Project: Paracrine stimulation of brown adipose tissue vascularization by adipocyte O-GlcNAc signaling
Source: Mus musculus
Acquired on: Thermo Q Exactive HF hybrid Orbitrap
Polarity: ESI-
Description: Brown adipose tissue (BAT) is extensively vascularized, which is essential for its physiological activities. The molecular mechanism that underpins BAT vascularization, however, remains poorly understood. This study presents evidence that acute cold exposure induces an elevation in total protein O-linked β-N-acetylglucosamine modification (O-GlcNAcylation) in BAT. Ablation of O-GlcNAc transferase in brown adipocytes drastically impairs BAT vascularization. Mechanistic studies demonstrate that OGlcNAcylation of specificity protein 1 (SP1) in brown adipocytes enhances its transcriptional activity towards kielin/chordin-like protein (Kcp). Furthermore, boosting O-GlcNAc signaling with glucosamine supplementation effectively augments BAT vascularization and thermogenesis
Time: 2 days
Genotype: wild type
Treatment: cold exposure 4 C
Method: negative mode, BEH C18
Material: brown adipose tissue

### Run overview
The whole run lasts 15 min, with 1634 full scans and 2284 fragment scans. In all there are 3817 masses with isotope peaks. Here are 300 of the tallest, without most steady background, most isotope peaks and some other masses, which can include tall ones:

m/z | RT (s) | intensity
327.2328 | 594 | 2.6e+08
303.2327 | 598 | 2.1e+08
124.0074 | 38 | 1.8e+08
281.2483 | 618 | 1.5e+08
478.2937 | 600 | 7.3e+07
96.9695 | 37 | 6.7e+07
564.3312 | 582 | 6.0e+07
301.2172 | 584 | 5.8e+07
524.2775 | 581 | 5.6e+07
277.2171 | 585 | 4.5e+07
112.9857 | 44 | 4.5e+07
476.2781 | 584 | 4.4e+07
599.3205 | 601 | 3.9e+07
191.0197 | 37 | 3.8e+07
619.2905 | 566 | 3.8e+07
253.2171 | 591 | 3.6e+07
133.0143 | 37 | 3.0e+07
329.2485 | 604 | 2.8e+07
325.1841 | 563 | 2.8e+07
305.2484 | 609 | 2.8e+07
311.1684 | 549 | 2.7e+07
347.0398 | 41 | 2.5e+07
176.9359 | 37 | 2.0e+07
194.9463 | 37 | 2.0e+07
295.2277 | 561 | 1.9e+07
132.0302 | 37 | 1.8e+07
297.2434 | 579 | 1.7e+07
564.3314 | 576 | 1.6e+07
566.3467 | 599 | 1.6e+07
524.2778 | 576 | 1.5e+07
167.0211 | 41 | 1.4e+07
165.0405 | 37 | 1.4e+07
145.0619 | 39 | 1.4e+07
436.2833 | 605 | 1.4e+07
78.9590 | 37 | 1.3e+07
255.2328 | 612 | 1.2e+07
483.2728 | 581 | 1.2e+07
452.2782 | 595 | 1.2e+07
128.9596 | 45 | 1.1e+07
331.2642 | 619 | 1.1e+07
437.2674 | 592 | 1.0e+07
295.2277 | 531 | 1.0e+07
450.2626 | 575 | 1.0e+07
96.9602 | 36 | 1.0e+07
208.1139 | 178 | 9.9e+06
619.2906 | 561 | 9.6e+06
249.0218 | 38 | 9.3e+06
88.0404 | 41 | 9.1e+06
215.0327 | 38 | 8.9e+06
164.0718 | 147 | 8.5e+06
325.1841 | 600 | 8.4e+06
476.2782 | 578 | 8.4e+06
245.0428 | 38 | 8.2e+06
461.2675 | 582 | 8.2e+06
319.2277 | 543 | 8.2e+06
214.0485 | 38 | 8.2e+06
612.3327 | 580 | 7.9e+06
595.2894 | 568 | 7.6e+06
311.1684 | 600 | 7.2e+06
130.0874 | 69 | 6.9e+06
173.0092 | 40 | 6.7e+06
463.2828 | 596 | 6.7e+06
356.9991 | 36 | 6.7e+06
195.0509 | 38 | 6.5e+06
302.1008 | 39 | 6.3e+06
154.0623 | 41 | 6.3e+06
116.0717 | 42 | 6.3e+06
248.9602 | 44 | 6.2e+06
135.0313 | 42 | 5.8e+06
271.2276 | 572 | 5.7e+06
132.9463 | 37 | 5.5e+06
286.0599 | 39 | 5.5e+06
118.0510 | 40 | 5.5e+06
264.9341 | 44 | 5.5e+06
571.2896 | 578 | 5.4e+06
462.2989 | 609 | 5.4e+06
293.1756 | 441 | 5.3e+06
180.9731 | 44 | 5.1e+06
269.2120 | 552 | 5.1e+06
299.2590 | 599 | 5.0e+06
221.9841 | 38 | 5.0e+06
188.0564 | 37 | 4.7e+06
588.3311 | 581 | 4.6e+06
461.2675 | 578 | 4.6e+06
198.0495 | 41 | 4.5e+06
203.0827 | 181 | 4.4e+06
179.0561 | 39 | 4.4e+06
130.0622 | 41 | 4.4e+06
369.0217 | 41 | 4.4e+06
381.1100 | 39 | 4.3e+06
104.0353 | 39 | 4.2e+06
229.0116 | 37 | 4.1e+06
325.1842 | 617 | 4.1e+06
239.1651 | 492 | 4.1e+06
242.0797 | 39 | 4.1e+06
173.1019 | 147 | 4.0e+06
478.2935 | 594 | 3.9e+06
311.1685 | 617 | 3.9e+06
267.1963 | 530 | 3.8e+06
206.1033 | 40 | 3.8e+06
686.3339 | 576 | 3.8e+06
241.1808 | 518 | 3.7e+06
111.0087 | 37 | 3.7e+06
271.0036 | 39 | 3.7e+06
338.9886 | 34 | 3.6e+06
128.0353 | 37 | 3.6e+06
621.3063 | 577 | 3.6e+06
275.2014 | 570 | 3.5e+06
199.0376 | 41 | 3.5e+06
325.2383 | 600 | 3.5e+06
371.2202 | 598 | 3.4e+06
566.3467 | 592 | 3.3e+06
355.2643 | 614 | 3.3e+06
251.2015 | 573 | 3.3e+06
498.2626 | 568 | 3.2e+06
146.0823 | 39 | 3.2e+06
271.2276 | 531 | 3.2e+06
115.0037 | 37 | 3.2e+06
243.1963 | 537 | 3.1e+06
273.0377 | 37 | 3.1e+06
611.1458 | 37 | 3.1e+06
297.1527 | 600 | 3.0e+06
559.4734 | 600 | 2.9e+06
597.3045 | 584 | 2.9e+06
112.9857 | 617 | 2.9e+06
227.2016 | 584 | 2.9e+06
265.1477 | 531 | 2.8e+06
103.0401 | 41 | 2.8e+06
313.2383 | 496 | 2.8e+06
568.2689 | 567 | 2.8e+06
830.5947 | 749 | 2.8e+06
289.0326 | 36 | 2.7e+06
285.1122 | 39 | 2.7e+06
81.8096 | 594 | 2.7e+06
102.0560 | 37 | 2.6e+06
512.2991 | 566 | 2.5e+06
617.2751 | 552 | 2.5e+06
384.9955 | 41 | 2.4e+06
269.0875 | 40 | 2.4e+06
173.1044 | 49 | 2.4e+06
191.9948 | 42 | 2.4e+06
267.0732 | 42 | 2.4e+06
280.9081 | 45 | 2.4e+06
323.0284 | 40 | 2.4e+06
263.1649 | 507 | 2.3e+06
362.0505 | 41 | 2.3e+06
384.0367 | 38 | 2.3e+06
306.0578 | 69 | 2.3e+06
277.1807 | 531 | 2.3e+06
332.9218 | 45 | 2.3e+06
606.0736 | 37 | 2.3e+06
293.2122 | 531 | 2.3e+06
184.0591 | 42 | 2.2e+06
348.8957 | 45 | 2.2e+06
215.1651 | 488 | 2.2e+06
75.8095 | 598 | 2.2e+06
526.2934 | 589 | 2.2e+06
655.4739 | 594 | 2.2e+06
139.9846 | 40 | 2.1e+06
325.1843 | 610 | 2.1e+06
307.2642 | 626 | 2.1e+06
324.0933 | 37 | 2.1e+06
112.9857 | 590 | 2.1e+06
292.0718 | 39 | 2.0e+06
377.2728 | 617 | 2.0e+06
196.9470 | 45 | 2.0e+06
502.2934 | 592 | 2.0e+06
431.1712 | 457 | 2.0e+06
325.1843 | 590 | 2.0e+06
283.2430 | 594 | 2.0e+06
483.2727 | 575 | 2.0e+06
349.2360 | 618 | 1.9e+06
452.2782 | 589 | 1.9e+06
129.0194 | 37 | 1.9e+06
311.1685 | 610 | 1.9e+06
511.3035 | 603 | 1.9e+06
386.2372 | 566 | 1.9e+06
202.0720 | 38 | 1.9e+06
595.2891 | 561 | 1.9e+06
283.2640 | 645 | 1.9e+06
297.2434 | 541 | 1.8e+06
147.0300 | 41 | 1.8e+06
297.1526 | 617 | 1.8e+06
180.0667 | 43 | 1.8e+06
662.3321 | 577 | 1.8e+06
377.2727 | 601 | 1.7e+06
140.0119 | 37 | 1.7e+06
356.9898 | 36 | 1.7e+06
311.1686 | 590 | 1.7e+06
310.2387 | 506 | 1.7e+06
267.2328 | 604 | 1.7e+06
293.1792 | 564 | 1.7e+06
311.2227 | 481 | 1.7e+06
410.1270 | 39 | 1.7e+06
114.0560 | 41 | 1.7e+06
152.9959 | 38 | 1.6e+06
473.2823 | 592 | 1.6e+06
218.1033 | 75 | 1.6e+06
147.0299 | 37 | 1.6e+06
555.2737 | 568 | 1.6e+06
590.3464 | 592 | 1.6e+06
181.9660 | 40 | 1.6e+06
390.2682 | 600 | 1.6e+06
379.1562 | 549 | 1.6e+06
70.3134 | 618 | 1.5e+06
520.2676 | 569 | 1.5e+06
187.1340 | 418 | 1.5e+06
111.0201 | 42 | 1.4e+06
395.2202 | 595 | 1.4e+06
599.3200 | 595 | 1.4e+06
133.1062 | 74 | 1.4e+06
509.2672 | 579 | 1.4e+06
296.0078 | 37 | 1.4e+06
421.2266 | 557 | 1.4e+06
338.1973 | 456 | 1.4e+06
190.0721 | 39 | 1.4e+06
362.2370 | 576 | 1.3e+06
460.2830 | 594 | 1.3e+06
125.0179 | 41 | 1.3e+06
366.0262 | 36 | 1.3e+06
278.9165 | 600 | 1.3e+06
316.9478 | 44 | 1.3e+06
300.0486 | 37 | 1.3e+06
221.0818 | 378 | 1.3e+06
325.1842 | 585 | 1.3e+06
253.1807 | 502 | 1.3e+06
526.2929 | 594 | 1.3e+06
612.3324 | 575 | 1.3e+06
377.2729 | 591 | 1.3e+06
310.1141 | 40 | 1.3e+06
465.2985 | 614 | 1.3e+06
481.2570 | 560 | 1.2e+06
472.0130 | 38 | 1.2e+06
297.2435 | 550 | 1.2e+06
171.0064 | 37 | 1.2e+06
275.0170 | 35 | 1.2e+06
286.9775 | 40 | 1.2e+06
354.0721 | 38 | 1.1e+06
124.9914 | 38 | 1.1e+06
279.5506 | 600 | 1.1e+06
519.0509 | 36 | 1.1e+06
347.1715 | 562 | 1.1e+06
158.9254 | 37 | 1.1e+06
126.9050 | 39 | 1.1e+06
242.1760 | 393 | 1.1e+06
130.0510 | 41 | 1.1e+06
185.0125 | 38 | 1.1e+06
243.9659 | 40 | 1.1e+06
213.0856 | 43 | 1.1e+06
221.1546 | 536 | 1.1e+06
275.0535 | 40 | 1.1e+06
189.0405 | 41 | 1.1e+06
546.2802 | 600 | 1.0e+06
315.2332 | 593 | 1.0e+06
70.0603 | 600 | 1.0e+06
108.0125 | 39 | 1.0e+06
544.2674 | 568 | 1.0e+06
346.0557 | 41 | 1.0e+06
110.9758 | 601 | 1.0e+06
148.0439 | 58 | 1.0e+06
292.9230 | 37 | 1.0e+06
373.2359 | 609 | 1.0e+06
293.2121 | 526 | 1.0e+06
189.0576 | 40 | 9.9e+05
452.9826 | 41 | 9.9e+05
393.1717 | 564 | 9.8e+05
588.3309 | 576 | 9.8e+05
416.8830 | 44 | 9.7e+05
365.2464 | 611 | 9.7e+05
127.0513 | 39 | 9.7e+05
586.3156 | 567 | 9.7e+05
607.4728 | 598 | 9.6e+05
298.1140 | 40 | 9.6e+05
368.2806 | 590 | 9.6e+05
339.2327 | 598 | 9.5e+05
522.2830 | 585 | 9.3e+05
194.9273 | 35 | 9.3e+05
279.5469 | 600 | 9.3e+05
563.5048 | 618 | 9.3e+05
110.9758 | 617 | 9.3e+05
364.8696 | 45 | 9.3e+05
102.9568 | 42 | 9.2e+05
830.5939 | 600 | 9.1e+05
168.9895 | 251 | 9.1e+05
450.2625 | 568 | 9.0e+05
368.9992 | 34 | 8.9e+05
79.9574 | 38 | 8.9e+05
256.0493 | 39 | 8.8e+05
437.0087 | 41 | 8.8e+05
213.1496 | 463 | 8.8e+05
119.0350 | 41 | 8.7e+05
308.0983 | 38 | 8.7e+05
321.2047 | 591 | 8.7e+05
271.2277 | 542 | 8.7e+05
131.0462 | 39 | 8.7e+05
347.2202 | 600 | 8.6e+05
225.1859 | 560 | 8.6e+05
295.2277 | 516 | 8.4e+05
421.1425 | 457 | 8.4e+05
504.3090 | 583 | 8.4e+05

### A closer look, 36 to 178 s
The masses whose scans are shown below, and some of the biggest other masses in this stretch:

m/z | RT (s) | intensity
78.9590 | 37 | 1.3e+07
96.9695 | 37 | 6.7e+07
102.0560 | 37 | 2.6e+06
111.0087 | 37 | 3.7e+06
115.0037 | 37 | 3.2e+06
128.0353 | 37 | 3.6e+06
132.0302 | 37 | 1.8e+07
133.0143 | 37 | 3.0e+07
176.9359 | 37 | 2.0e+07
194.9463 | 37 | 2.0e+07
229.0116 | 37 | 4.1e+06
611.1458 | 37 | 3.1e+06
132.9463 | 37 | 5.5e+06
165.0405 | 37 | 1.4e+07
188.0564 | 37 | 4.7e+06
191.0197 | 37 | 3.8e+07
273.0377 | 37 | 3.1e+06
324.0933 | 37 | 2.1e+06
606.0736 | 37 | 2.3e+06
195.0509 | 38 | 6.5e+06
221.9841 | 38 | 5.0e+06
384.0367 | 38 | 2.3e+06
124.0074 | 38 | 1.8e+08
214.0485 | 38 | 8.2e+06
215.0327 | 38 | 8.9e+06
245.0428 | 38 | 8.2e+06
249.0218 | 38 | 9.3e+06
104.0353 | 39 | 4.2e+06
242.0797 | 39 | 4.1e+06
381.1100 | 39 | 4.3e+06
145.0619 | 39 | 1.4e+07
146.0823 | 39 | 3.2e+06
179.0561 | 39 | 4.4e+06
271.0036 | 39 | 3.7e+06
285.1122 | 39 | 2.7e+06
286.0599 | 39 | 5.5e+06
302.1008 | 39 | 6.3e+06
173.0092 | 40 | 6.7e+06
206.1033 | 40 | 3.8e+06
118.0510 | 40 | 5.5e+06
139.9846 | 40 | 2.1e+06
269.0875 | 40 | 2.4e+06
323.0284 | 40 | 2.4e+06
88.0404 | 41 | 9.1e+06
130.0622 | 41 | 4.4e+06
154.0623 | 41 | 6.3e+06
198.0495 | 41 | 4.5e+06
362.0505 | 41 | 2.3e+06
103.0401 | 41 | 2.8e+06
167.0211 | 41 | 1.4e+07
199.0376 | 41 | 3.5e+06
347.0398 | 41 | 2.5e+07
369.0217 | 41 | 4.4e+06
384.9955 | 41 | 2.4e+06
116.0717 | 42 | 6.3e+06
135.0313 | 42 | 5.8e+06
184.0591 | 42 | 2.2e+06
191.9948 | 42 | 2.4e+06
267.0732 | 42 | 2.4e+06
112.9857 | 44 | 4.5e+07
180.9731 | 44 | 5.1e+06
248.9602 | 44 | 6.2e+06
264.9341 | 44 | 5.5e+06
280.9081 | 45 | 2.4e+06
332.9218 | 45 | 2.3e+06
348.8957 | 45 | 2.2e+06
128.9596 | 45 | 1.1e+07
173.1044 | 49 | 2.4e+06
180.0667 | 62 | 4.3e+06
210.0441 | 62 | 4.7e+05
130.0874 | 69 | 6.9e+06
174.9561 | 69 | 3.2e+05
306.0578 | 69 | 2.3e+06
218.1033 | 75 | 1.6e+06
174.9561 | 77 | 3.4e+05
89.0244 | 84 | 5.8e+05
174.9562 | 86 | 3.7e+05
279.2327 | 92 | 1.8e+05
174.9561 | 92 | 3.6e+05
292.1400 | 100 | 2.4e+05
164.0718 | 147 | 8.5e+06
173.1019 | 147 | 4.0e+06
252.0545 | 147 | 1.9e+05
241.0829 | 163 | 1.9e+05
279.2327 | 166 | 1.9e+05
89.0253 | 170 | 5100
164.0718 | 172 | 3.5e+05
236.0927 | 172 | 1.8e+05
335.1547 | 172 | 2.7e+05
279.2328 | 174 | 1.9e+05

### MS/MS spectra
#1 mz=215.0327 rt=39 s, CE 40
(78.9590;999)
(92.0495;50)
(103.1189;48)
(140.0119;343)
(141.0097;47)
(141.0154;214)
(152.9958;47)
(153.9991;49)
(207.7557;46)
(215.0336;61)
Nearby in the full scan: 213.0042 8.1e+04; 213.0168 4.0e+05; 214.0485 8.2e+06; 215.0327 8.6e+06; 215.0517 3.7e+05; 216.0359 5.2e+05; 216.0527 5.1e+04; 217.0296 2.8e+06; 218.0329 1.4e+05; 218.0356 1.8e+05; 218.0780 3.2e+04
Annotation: Tentative composition C5H12O7P-. Confidence 0.67.
Structure candidates for C5H13O7P [M-H]-, most likely first: 2,3-dihydroxypropyl 2-hydroxyethyl hydrogen phosphate, O=P(O)(OCCO)OCC(O)CO 9%; [2-hydroxy-3-(2-hydroxyethoxy)propyl] dihydrogen phosphate, O=P(O)(O)OCC(O)COCCO 5%; 2-C-Methylerythritol 4-phosphate, CC(O)(CO)C(O)COP(=O)(O)O 4%; not listed 82%
Assigned peaks: 78.9590 O3P- (C5H12O4 lost); 152.9958 C3H6O5P- (C2H6O2 lost); 215.0336 C5H12O7P- precursor

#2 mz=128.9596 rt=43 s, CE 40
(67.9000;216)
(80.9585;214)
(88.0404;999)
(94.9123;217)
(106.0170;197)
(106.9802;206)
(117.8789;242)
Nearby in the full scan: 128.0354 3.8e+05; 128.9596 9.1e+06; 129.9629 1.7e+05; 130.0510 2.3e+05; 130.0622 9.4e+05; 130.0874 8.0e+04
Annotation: Reads as inorganic or metal-containing ion. Confidence 0.65.

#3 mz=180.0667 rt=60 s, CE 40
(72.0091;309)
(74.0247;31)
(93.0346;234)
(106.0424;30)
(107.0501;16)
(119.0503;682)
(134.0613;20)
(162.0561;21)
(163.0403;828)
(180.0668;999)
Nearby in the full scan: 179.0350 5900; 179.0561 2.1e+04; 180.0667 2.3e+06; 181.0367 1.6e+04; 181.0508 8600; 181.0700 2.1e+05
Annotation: [M-H]- of Tyrosine (C9H11NO3); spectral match. NC(Cc1ccc(O)cc1)C(=O)O.
Assigned peaks: 72.0091 C2H2NO2- (C7H8O lost); 74.0247 C2H4NO2- glycinate; 93.0346 C6H5O- (C3H5NO2 lost); 107.0501 C7H7O- (C2H3NO2 lost); 119.0503 C8H7O- (CH3NO2 lost); 134.0613 C8H8NO- (CH2O2 lost); 162.0561 C9H8NO2- (H2O lost); 163.0403 C9H7O3- (NH3 lost); 180.0668 C9H10NO3- precursor

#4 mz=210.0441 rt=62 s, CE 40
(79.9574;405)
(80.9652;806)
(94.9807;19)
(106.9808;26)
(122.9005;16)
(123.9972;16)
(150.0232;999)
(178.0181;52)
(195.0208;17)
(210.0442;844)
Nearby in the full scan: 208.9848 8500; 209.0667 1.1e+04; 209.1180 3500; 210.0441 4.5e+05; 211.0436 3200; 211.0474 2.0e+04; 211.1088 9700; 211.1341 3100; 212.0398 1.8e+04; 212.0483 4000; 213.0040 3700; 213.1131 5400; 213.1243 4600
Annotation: Composition C6H12NO5S-; not identified further. Confidence 1.00.
Assigned peaks: 80.9652 HO3S- (C6H11NO2 lost); 150.0232 C4H8NO3S- (C2H4O2 lost); 178.0181 C5H8NO4S- (CH4O lost); 210.0442 C6H12NO5S- precursor

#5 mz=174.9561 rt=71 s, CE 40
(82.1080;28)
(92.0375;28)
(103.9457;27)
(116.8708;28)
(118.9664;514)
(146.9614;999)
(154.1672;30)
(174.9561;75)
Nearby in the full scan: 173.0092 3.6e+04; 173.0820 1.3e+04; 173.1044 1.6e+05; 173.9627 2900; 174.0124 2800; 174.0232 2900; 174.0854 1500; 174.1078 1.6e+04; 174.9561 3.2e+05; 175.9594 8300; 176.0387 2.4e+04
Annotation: Reads as inorganic or metal-containing ion. Confidence 0.65.

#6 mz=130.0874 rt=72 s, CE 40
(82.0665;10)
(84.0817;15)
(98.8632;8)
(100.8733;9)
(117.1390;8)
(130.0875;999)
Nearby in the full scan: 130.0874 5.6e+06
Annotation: Composition C6H12NO2-; not identified further.

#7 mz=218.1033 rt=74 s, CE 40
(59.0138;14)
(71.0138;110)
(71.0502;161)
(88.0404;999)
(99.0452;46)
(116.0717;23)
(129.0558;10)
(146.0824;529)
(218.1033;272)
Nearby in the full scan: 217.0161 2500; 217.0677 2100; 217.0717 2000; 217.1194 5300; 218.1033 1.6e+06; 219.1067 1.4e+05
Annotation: C9H17NO5, seen as [M-H]-. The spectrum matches pantothenic acid, N(CCC(=O)O)C(=O)C(O)C(C)(C)CO (MSI level 2).
Assigned peaks: 59.0138 C2H3O2- acetate or sugar cross-ring ion; 71.0138 C3H3O2- (C6H13NO3 lost); 71.0502 C4H7O- (C5H9NO4 lost); 88.0404 C3H6NO2- (C6H10O3 lost); 99.0452 C5H7O2- (C4H9NO3 lost); 116.0717 C5H10NO2- (C4H6O3 lost); 129.0558 C6H9O3- (C3H7NO2 lost); 146.0824 C6H12NO3- (C3H4O2 lost); 218.1033 C9H16NO5- precursor

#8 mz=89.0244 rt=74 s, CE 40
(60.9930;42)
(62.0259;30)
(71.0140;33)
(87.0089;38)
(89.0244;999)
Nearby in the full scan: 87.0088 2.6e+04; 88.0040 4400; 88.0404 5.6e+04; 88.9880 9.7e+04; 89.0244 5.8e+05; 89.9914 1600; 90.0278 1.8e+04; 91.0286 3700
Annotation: Tentatively Dihydroxyacetone, O=C(CO)CO or a related isomer (C3H6O3, [M-H]-). Confidence 0.52.
Structure candidates for C3H6O3 [M-H]-, most likely first: Dihydroxyacetone, O=C(CO)CO 47%; Glyceraldehyde, O=CC(O)CO 12%; Lactic acid, CC(O)C(=O)O 11%; not listed 30%
Assigned peaks: 60.9930 CHO3- (C2H4 lost); 71.0140 C3H3O2- (H2O lost); 89.0244 C3H5O3- precursor

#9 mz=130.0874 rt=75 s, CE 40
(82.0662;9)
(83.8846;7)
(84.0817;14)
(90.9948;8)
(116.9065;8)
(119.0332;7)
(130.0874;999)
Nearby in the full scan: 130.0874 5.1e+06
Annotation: Composition C6H12NO2-; not identified further.

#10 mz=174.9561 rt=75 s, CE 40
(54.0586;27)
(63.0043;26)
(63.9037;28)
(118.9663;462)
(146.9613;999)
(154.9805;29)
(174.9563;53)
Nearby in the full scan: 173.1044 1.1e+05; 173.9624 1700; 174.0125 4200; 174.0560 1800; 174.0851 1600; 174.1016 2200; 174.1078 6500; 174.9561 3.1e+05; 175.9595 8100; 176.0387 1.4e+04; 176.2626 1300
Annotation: Likely calcium adduct ion: CaC3H3O6-. This scan alone may not settle the call. Confidence 0.87.

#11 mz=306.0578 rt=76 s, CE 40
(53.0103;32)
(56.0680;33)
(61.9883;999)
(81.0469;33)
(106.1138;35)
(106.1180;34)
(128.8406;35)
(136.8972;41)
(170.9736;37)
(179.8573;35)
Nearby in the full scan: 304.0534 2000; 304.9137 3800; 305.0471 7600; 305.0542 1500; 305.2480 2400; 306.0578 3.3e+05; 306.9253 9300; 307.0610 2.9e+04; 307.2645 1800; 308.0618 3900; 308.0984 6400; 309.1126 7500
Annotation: Tentative formulas, best first: C9H12N3O9-, score 0.38.

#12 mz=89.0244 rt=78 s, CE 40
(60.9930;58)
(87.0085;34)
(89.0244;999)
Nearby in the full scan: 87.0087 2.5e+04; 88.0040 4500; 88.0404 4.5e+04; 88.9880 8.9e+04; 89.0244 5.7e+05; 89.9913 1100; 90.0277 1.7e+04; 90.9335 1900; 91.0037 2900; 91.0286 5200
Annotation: Tentatively Dihydroxyacetone, O=C(CO)CO or a related isomer (C3H6O3, [M-H]-). This scan alone may not settle the call. Confidence 0.60.
Structure candidates for C3H6O3 [M-H]-, most likely first: Dihydroxyacetone, O=C(CO)CO 44%; 3-methyloxirane-2,2-diol, CC1OC1(O)O 11%; Glyceraldehyde, O=CC(O)CO 4%; not listed 41%
Assigned peaks: 60.9930 CHO3- (C2H4 lost); 89.0244 C3H5O3- precursor

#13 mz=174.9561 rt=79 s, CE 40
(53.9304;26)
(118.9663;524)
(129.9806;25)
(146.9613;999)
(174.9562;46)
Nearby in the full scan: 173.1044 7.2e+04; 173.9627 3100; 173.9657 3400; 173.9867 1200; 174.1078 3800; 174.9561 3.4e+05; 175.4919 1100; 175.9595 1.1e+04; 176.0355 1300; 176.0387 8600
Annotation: Reads as inorganic or metal-containing ion. Confidence 0.65.

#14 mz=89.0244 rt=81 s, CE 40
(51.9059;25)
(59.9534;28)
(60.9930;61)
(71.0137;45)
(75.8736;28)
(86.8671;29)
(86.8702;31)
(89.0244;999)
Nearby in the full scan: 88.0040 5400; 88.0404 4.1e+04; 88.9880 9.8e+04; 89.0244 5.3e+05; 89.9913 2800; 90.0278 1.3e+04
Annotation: Tentatively Dihydroxyacetone, O=C(CO)CO or a related isomer (C3H6O3, [M-H]-).

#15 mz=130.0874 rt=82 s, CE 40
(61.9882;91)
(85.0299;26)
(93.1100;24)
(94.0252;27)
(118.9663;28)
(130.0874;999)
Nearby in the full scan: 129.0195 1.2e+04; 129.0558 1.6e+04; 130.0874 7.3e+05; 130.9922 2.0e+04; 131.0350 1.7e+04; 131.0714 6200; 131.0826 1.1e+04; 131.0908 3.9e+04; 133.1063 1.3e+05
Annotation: Tentative composition C6H12NO2-.

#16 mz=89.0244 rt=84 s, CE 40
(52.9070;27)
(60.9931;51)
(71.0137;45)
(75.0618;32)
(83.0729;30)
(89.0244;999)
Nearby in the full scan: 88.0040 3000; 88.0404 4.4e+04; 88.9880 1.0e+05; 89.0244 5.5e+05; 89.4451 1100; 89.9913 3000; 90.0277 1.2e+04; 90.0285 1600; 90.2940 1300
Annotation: Tentatively Dihydroxyacetone, O=C(CO)CO or a related isomer (C3H6O3, [M-H]-). Confidence 0.52.
Structure candidates for C3H6O3 [M-H]-, most likely first: Dihydroxyacetone, O=C(CO)CO 48%; 3-methyloxirane-2,2-diol, CC1OC1(O)O 12%; Glyceraldehyde, O=CC(O)CO 8%; not listed 32%
Assigned peaks: 60.9931 CHO3- (C2H4 lost); 71.0137 C3H3O2- (H2O lost); 89.0244 C3H5O3- precursor

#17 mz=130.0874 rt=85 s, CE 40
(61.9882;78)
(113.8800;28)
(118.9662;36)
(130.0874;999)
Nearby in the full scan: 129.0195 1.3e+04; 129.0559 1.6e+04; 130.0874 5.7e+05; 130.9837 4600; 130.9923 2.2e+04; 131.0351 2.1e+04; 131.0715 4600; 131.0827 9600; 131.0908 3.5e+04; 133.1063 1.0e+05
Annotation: Composition C6H12NO2-; not identified further.

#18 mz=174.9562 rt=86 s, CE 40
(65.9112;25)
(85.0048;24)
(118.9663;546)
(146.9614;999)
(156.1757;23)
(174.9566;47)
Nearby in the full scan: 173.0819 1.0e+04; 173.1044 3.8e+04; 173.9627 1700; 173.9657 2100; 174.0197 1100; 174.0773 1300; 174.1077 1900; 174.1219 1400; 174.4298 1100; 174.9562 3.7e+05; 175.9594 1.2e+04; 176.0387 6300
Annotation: Reads as inorganic or metal-containing ion. Confidence 0.65.

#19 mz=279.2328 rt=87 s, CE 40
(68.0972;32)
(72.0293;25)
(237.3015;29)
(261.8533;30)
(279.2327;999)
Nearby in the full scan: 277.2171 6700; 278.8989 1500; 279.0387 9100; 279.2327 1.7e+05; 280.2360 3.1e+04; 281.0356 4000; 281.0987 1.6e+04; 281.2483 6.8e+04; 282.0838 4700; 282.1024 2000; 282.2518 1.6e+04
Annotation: Tentative composition C18H31O2-.

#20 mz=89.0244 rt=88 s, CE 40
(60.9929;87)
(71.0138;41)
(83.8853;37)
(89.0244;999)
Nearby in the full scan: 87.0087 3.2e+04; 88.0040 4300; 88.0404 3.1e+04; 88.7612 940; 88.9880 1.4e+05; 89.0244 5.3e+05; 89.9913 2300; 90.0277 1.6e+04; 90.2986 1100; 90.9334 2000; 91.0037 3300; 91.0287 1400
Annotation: Likely formula C3H6O3 ([M-H]-, ion C3H5O3-). Confidence 0.84.
Assigned peaks: 60.9929 CHO3- (C2H4 lost); 71.0138 C3H3O2- (H2O lost); 89.0244 C3H5O3- precursor

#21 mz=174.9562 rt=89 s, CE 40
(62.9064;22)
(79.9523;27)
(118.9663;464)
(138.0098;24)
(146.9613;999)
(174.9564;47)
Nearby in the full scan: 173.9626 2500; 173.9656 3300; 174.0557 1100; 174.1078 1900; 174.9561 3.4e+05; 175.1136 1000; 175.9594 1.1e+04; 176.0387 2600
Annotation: Reads as inorganic or metal-containing ion. Confidence 0.65.

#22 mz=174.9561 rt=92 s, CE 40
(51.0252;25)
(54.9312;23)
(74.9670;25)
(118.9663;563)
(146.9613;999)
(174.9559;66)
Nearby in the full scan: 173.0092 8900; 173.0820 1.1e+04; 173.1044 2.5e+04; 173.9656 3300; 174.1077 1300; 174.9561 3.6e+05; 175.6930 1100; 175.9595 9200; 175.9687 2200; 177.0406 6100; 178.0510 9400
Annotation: Reads as inorganic or metal-containing ion. This scan alone may not settle the call. Confidence 0.78.

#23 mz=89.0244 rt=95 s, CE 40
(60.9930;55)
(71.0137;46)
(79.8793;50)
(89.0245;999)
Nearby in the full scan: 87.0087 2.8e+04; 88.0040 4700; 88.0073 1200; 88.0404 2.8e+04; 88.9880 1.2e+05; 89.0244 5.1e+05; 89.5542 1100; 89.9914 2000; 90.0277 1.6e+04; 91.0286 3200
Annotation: Likely formula C3H6O3 ([M-H]-, ion C3H5O3-). Confidence 0.81.
Assigned peaks: 60.9930 CHO3- (C2H4 lost); 71.0137 C3H3O2- (H2O lost); 89.0245 C3H5O3- precursor

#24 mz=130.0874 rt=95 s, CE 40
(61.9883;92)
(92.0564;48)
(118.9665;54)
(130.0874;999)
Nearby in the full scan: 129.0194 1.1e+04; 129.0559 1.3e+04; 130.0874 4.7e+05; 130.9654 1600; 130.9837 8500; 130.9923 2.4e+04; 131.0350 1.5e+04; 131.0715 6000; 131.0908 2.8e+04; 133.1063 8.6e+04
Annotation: Composition C6H12NO2-; not identified further.

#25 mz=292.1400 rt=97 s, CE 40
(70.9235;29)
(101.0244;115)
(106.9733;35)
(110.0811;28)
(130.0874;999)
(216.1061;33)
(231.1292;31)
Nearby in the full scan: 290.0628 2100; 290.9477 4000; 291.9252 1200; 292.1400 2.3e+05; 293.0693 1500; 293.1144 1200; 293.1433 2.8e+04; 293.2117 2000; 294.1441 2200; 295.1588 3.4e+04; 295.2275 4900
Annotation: Composition C12H22NO7-; not identified further. Confidence 0.92.
Assigned peaks: 101.0244 C4H5O3- (C8H17NO4 lost); 130.0874 C6H12NO2- (C6H10O5 lost)

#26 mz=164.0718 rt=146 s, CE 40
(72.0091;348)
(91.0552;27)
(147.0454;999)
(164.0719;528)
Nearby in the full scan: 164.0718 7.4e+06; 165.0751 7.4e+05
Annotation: C9H11NO2, seen as [M-H]-; assigned to Phenylalanine, NC(Cc1ccccc1)C(=O)O. Confidence 0.97.
Structure candidates for C9H11NO2 [M-H]-, most likely first: Phenylalanine, NC(Cc1ccccc1)C(=O)O 97%; not listed 3%
Assigned peaks: 72.0091 C2H2NO2- (C7H8 lost); 147.0454 C9H7O2- (NH3 lost); 164.0719 C9H10NO2- precursor

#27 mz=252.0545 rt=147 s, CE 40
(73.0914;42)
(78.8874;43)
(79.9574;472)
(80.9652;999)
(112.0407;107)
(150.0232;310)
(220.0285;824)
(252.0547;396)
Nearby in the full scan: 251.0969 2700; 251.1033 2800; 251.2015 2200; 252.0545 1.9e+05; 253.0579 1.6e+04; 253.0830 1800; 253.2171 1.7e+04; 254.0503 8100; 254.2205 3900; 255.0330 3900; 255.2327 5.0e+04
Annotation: Likely formula C8H15NO6S ([M-H]-, ion C8H14NO6S-). Confidence 0.99. Class: Carboxylic acids and derivatives.
Structure candidates for C8H15NO6S [M-H]-, most likely first: COC(=O)C(C)N(CCS(=O)(=O)O)C(C)=O (in silico) 10%; COC(=O)C(C)N(C(C)=O)C(C)S(=O)(=O)O (in silico) 3%; not listed 87%
Assigned peaks: 80.9652 HO3S- (C8H13NO3 lost); 112.0407 C5H6NO2- (C3H8O4S lost); 150.0232 C4H8NO3S- (C4H6O3 lost); 220.0285 C7H10NO5S- (CH4O lost); 252.0547 C8H14NO6S- precursor

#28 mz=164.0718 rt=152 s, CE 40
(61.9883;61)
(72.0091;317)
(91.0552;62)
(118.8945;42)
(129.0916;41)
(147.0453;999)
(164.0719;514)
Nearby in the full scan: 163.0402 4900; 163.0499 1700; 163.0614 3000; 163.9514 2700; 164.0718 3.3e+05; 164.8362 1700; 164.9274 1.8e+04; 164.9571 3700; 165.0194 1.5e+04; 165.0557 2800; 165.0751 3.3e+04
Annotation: C9H11NO2, seen as [M-H]-; assigned to Phenylalanine, NC(Cc1ccccc1)C(=O)O. Confidence 0.97.
Structure candidates for C9H11NO2 [M-H]-, most likely first: Phenylalanine, NC(Cc1ccccc1)C(=O)O 97%; not listed 3%
Assigned peaks: 72.0091 C2H2NO2- (C7H8 lost); 91.0552 C7H7- (C2H3NO2 lost); 147.0453 C9H7O2- (NH3 lost); 164.0719 C9H10NO2- precursor

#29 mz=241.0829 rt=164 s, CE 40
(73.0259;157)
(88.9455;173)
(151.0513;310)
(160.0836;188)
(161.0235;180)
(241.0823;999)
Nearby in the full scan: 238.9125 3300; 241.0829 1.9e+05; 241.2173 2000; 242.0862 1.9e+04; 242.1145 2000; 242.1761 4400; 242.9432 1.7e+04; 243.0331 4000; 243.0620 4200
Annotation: Tentative composition C10H13N2O5-.

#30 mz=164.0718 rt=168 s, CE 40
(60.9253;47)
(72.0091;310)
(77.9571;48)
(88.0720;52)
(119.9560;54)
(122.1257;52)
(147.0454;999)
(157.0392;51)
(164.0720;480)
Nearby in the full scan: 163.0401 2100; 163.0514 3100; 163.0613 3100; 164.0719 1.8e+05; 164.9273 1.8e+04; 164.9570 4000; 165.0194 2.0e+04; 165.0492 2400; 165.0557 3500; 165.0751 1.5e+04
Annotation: C9H11NO2, seen as [M-H]-; assigned to Phenylalanine, NC(Cc1ccccc1)C(=O)O. Confidence 0.93.
Structure candidates for C9H11NO2 [M-H]-, most likely first: Phenylalanine, NC(Cc1ccccc1)C(=O)O 93%; not listed 7%
Assigned peaks: 72.0091 C2H2NO2- (C7H8 lost); 147.0454 C9H7O2- (NH3 lost); 164.0720 C9H10NO2- precursor

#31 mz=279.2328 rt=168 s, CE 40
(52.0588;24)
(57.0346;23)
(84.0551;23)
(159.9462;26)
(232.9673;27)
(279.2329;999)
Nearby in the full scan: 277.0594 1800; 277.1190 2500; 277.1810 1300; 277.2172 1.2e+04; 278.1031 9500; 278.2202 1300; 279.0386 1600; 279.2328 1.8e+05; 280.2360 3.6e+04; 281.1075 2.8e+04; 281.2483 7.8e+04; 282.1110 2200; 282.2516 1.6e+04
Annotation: Tentative composition C18H31O2-.

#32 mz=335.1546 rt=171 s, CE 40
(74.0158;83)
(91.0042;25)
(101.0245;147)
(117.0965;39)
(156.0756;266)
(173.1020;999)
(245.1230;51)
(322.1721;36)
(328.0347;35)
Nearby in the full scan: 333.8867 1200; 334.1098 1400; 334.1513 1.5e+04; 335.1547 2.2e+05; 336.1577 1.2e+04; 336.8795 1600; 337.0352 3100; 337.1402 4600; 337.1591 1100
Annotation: Mass differences fit C6H10O5 to 173.1020.

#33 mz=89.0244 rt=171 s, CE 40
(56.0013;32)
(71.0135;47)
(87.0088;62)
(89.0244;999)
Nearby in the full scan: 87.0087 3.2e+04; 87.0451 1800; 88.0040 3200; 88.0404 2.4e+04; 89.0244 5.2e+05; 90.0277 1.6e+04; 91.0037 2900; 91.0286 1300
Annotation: Likely formula C3H6O3 ([M-H]-, ion C3H5O3-).

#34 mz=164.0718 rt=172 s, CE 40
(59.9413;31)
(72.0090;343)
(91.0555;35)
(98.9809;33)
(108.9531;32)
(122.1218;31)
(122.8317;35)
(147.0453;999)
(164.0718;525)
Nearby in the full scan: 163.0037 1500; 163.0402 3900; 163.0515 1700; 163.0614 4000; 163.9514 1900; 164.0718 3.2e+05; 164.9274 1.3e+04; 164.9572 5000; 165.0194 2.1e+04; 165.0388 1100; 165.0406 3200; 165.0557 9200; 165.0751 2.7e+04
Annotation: Composition C9H10NO2-; not identified further. Confidence 1.00. Class: Carboxylic acids and derivatives.
Assigned peaks: 72.0090 C2H2NO2- (C7H8 lost); 147.0453 C9H7O2- (NH3 lost); 164.0718 C9H10NO2- precursor

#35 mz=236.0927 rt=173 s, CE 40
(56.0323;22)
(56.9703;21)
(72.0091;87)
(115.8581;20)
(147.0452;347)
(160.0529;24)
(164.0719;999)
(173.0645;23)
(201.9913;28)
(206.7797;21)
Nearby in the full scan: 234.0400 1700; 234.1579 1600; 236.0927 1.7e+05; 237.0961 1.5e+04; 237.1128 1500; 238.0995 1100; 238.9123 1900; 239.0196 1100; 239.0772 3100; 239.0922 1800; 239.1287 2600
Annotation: Likely formula C12H15NO4 ([M-H]-, ion C12H14NO4-). Confidence 0.99. Class: Carboxylic acids and derivatives.
Structure candidates for C12H15NO4 [M-H]-, most likely first: 2-(2-carboxyethylamino)-3-phenylpropanoic acid, O=C(O)CCNC(Cc1ccccc1)C(=O)O (in silico) 15%; 3-hydroxypropionyl phenylalanine, O=C(CCO)NC(Cc1ccccc1)C(=O)O 4%; not listed 81%
Assigned peaks: 72.0091 C2H2NO2- (C10H12O2 lost); 147.0452 C9H7O2- (C3H7NO2 lost); 164.0719 C9H10NO2- (C3H4O2 lost)

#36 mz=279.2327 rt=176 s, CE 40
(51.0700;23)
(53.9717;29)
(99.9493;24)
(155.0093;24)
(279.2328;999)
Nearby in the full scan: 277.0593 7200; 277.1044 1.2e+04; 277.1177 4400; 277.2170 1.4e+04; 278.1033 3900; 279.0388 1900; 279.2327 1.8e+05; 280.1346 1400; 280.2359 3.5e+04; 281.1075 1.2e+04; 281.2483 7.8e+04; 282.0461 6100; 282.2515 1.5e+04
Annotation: Tentative composition C18H31O2-.

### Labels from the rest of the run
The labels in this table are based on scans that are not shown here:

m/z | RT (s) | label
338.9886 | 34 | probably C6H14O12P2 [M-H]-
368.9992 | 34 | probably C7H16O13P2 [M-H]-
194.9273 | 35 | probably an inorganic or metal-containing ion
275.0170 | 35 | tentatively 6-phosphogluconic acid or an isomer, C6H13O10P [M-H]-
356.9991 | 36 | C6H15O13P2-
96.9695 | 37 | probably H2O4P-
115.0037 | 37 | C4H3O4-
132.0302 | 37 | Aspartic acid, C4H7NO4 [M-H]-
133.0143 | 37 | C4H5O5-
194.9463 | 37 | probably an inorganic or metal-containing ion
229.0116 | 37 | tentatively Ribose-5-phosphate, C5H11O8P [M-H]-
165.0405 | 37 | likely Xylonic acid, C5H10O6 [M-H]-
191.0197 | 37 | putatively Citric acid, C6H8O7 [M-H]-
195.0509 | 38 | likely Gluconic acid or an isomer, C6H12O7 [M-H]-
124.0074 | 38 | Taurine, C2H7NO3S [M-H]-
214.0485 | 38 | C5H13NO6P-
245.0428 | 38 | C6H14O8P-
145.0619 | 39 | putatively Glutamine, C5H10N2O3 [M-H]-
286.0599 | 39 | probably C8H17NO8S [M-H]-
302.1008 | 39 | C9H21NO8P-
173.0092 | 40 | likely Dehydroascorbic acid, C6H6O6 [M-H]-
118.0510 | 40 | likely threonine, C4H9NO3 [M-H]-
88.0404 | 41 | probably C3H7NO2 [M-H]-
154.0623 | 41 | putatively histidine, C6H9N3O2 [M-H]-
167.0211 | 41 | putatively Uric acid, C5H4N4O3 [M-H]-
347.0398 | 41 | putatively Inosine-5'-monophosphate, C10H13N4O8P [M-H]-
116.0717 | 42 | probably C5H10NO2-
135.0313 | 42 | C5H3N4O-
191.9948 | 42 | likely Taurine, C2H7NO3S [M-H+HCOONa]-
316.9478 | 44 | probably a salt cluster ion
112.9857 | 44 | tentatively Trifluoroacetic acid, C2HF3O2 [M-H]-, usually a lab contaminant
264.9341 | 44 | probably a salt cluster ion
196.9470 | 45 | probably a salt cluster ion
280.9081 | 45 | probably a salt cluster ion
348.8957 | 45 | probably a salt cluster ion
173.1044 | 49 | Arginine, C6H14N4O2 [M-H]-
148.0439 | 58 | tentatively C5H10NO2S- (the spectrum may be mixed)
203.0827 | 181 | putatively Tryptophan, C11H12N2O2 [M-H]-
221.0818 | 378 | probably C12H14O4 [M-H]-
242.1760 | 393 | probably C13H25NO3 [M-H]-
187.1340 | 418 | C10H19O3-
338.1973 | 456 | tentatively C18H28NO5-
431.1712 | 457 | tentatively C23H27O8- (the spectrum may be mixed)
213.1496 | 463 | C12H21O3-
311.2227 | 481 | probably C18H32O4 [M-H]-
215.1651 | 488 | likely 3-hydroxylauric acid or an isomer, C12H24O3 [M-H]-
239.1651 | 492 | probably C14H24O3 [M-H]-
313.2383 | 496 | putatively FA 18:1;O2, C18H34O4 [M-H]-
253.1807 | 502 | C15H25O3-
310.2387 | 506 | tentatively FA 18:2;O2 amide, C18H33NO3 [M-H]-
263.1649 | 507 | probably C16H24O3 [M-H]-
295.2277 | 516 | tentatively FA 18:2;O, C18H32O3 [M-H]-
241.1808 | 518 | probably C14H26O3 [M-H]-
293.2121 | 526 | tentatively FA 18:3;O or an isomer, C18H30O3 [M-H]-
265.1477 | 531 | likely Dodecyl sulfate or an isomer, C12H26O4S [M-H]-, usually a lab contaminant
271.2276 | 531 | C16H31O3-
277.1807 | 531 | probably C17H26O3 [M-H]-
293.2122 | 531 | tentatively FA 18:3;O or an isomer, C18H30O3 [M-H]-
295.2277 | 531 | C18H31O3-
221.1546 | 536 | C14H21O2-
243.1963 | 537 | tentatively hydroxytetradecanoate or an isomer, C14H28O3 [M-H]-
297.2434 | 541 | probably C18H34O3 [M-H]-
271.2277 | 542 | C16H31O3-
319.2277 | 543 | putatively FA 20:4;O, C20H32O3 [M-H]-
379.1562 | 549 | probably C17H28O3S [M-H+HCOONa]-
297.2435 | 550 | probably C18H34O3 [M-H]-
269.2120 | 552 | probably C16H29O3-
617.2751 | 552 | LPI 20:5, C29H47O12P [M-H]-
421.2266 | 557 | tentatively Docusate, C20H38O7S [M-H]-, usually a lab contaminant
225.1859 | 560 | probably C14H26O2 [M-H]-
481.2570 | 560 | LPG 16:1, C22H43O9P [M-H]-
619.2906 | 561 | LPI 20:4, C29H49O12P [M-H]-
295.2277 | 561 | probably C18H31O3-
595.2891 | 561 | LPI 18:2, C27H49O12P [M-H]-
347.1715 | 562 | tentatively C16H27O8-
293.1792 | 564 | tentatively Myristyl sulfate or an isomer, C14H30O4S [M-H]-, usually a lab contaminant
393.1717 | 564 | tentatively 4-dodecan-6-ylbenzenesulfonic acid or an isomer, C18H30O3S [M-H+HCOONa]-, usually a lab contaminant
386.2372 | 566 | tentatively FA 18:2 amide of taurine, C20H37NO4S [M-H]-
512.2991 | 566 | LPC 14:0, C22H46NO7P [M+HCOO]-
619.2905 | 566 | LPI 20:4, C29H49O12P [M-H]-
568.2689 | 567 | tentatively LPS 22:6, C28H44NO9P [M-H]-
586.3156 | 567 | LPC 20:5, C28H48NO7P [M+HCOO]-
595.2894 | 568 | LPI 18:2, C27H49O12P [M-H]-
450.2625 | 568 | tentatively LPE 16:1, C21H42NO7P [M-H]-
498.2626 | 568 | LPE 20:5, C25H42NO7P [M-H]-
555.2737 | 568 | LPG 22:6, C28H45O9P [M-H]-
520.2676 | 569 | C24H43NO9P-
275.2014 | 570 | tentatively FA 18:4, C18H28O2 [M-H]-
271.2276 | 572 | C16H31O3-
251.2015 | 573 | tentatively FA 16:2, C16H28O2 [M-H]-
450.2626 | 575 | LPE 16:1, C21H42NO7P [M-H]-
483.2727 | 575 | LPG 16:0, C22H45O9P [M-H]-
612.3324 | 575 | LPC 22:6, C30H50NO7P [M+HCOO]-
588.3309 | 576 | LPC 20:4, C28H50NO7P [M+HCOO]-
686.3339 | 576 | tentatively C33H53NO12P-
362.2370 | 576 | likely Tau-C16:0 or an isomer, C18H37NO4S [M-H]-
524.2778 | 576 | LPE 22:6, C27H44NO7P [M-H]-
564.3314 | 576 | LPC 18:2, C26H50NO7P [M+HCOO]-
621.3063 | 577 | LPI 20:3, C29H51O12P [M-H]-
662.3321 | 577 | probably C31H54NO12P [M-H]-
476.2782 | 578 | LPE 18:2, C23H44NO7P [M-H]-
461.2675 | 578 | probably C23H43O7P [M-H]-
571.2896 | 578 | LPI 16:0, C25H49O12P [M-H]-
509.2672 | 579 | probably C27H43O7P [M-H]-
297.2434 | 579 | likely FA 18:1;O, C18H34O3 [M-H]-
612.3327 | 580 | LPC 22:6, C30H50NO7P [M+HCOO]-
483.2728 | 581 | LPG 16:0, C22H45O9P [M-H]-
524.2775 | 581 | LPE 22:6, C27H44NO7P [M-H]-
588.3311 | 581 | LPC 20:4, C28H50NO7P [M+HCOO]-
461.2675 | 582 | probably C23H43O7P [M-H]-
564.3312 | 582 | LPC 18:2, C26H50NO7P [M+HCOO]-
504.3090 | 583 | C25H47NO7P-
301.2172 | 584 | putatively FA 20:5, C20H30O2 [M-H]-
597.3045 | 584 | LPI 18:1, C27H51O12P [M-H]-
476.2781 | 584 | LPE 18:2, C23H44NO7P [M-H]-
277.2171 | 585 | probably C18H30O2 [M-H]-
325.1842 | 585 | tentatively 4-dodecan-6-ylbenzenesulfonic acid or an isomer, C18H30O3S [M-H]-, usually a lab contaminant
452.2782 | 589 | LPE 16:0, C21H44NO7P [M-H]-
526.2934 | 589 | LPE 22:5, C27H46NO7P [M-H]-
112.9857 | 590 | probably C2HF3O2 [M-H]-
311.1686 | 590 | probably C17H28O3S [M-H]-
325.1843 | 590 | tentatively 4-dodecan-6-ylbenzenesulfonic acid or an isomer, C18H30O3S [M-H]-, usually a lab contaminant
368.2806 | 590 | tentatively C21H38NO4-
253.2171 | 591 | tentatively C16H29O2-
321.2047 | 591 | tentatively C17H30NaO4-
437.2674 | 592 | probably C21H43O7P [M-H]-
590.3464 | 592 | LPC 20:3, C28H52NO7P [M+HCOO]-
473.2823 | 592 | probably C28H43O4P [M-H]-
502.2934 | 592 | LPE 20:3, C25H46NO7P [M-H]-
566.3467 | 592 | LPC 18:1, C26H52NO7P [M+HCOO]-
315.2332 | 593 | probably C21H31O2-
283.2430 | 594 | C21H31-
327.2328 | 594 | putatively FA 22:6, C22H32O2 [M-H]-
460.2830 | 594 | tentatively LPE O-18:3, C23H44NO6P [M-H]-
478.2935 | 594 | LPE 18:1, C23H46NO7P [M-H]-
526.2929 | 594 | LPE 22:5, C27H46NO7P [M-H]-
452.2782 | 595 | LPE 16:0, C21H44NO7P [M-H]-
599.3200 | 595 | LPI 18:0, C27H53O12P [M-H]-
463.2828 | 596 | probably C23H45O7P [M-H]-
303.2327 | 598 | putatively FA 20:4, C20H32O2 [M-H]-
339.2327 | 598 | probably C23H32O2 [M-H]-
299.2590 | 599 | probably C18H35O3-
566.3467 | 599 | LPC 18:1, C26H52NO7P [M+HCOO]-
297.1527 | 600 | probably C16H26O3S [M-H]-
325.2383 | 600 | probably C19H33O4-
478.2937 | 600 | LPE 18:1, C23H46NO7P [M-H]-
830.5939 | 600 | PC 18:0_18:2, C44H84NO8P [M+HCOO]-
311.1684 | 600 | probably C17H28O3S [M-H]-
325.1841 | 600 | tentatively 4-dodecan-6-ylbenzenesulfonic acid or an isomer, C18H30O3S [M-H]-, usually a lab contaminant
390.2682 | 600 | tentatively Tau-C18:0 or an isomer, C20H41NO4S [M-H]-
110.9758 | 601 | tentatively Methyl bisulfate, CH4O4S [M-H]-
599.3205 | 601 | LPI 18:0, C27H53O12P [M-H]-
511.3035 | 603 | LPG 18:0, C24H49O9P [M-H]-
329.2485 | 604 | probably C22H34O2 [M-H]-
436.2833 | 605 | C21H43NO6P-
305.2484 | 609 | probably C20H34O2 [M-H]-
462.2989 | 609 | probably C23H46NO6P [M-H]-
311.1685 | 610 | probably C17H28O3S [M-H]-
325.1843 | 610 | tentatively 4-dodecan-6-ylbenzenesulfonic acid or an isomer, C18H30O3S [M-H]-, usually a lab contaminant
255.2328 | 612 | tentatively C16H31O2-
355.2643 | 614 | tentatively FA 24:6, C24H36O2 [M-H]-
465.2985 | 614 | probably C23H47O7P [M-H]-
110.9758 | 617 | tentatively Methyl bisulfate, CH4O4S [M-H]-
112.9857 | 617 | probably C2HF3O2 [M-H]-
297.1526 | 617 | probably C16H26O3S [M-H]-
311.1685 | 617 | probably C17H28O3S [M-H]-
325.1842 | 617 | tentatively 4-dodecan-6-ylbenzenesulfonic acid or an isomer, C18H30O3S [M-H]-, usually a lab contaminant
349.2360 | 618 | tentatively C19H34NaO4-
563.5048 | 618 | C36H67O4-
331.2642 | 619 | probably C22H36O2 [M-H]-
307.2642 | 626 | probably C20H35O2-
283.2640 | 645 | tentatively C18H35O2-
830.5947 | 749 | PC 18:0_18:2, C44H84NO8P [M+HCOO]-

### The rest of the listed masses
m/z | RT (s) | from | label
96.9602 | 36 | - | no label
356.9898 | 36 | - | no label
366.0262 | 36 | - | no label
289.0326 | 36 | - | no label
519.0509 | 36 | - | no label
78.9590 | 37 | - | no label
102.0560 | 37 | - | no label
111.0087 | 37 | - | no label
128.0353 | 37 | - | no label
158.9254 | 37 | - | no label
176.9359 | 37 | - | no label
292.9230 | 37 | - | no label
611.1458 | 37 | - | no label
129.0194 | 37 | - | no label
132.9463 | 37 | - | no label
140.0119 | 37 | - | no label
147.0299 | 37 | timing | probably [M-H-H2O]- of the molecule that gives 165.0405 (likely Xylonic acid)
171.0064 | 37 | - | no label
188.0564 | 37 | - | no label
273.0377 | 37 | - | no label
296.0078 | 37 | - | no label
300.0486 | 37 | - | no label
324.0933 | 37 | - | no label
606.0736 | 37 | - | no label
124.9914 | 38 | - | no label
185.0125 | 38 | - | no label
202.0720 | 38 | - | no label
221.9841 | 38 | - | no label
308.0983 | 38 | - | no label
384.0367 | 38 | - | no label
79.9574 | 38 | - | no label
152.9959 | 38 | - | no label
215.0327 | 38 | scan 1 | tentatively C5H12O7P-
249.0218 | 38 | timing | probably [2M-H]- of the molecule that gives 124.0074 (Taurine)
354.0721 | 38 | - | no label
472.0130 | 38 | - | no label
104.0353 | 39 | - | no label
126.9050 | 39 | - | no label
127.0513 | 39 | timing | probably [M-H-H2O]- of the molecule that gives 145.0619 (putatively Glutamine)
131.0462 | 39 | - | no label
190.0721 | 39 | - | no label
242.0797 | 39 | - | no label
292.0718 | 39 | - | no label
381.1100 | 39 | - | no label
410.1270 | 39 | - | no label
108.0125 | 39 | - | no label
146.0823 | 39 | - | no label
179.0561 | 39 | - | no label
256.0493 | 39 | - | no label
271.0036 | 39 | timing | probably [2M+Na-2H]- of the molecule that gives 124.0074 (Taurine)
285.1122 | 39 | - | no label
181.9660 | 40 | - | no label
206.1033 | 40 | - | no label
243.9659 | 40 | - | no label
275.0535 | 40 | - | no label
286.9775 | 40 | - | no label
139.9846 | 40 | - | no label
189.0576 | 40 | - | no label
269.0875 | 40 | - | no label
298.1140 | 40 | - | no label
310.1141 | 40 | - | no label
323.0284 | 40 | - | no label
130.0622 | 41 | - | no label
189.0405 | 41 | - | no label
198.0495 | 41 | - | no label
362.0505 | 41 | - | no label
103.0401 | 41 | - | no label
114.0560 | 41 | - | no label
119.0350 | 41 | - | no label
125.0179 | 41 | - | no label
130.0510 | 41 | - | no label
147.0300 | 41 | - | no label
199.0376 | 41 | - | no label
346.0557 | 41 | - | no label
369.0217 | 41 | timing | probably [M+Na-2H]- of the molecule that gives 347.0398 (putatively Inosine-5'-monophosphate)
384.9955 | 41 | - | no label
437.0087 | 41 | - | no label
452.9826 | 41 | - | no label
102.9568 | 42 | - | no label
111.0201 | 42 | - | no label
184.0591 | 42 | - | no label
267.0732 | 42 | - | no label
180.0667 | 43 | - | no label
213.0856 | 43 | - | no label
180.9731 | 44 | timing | probably [M-H+HCOONa]- of the molecule that gives 112.9857 (tentatively Trifluoroacetic acid), usually a lab contaminant
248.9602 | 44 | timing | probably [2M+Na-2H]- of the molecule that gives 112.9857 (tentatively Trifluoroacetic acid), usually a lab contaminant
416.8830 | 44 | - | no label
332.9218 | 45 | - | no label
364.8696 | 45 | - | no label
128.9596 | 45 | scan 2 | probably an inorganic or metal-containing ion
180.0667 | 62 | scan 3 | putatively Tyrosine, C9H11NO3 [M-H]-
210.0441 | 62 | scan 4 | C6H12NO5S-
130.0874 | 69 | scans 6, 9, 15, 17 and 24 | probably C6H12NO2-
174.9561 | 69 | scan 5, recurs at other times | probably an inorganic or metal-containing ion (perhaps background, or a peak's tail)
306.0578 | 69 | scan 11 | no label
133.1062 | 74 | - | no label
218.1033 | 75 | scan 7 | putatively pantothenic acid, C9H17NO5 [M-H]-
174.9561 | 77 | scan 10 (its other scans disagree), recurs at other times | probably a calcium adduct ion (perhaps background, or a peak's tail)
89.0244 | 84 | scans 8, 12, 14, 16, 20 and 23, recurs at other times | tentatively Dihydroxyacetone or an isomer, C3H6O3 [M-H]- (perhaps background, or a peak's tail)
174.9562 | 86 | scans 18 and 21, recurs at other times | probably an inorganic or metal-containing ion (perhaps background, or a peak's tail)
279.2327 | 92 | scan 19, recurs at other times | tentatively C18H31O2- (perhaps background, or a peak's tail)
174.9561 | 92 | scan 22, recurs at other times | probably an inorganic or metal-containing ion (perhaps background, or a peak's tail)
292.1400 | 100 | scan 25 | C12H22NO7-
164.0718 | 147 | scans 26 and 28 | Phenylalanine, C9H11NO2 [M-H]-
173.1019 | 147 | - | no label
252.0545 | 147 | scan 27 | probably C8H15NO6S [M-H]-
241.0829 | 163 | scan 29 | tentatively C10H13N2O5-
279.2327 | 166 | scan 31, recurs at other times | tentatively C18H31O2- (perhaps background, or a peak's tail)
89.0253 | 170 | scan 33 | probably C3H6O3 [M-H]-
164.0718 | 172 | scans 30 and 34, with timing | Phenylalanine, C9H11NO2 [M-H]-, though it may just be an in-source fragment of the molecule that gives 236.0927 (C12H15NO4)
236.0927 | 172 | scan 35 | probably C12H15NO4 [M-H]-
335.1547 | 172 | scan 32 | no label
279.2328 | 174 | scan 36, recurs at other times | tentatively C18H31O2- (perhaps background, or a peak's tail)
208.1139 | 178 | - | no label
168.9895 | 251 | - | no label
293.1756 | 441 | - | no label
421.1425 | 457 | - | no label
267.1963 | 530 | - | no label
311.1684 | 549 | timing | probably [M-H]- of the molecule that gives 379.1562 (C17H28O3S)
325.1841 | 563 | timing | probably [M-H]- of the molecule that gives 393.1717 (tentatively 4-dodecan-6-ylbenzenesulfonic acid or an isomer), usually a lab contaminant
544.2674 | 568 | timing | probably [M+HCOO]- of the molecule that gives 498.2626 (LPE 20:5)
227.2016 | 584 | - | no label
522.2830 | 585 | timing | probably [M+HCOO]- of the molecule that gives 476.2781 (LPE 18:2)
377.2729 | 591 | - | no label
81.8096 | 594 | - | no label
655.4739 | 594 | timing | probably [2M-H]- of the molecule that gives 327.2328 (putatively FA 22:6)
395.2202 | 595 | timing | probably [M-H+HCOONa]- of the molecule that gives 327.2328 (putatively FA 22:6)
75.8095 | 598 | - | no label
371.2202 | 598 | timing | probably [M-H+HCOONa]- of the molecule that gives 303.2327 (putatively FA 20:4)
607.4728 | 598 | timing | probably [2M-H]- of the molecule that gives 303.2327 (putatively FA 20:4)
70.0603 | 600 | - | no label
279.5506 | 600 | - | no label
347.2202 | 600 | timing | probably [M-H+HCOONa]- of the molecule that gives 325.2383 (C18H32O2)
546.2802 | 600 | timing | probably [M-H+HCOONa]- of the molecule that gives 478.2937 (LPE 18:1)
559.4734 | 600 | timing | probably [2M-H]- of the molecule that gives 325.2383 (C18H32O2)
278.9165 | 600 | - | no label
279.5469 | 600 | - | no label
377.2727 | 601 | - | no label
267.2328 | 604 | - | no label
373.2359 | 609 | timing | probably [M-H+HCOONa]- of the molecule that gives 305.2484 (C20H34O2)
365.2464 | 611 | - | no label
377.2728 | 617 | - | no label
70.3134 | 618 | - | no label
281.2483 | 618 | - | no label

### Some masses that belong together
- At 37 s, 2 masses probably come from one molecule, likely Xylonic acid (C5H10O6): 165.0405 [M-H]- and 147.0299 [M-H-H2O]-.
- At 38 s, 3 masses probably come from one molecule, Taurine (C2H7NO3S): 124.0074 [M-H]-, 249.0218 [2M-H]- and 271.0036 [2M+Na-2H]-.
- At 39 s, 2 masses probably come from one molecule, putatively Glutamine (C5H10N2O3): 145.0619 [M-H]- and 127.0513 [M-H-H2O]-.
- At 41 s, 2 masses probably come from one molecule, putatively Inosine-5'-monophosphate (C10H13N4O8P): 347.0398 [M-H]- and 369.0217 [M+Na-2H]-.
- At 44 s, 3 masses probably come from one molecule, tentatively Trifluoroacetic acid (C2HF3O2), usually a lab contaminant: 112.9857 [M-H]-, 180.9731 [M-H+HCOONa]- and 248.9602 [2M+Na-2H]-.
- At 549 s, 2 masses probably come from one molecule, C17H28O3S: 379.1562 [M-H+HCOONa]- and 311.1684 [M-H]-.
- At 564 s, 2 masses probably come from one molecule, tentatively 4-dodecan-6-ylbenzenesulfonic acid or an isomer (C18H30O3S), usually a lab contaminant: 393.1717 [M-H+HCOONa]- and 325.1841 [M-H]-.
- At 568 s, 2 masses probably come from one molecule, LPE 20:5 (C25H42NO7P): 498.2626 [M-H]- and 544.2674 [M+HCOO]-.
- At 584 s, 2 masses probably come from one molecule, LPE 18:2 (C23H44NO7P): 476.2781 [M-H]- and 522.2830 [M+HCOO]-.
- At 594 s, 3 masses probably come from one molecule, putatively FA 22:6 (C22H32O2): 327.2328 [M-H]-, 395.2202 [M-H+HCOONa]- and 655.4739 [2M-H]-.
- At 598 s, 3 masses probably come from one molecule, putatively FA 20:4 (C20H32O2): 303.2327 [M-H]-, 371.2202 [M-H+HCOONa]- and 607.4728 [2M-H]-.
- At 600 s, 2 masses probably come from one molecule, LPE 18:1 (C23H46NO7P): 478.2937 [M-H]- and 546.2802 [M-H+HCOONa]-.
- At 600 s, 3 masses probably come from one molecule, C18H32O2: 325.2383 [M+HCOO]-, 347.2202 [M-H+HCOONa]- and 559.4734 [2M-H]-.
- At 609 s, 2 masses probably come from one molecule, C20H34O2: 305.2484 [M-H]- and 373.2359 [M-H+HCOONa]-.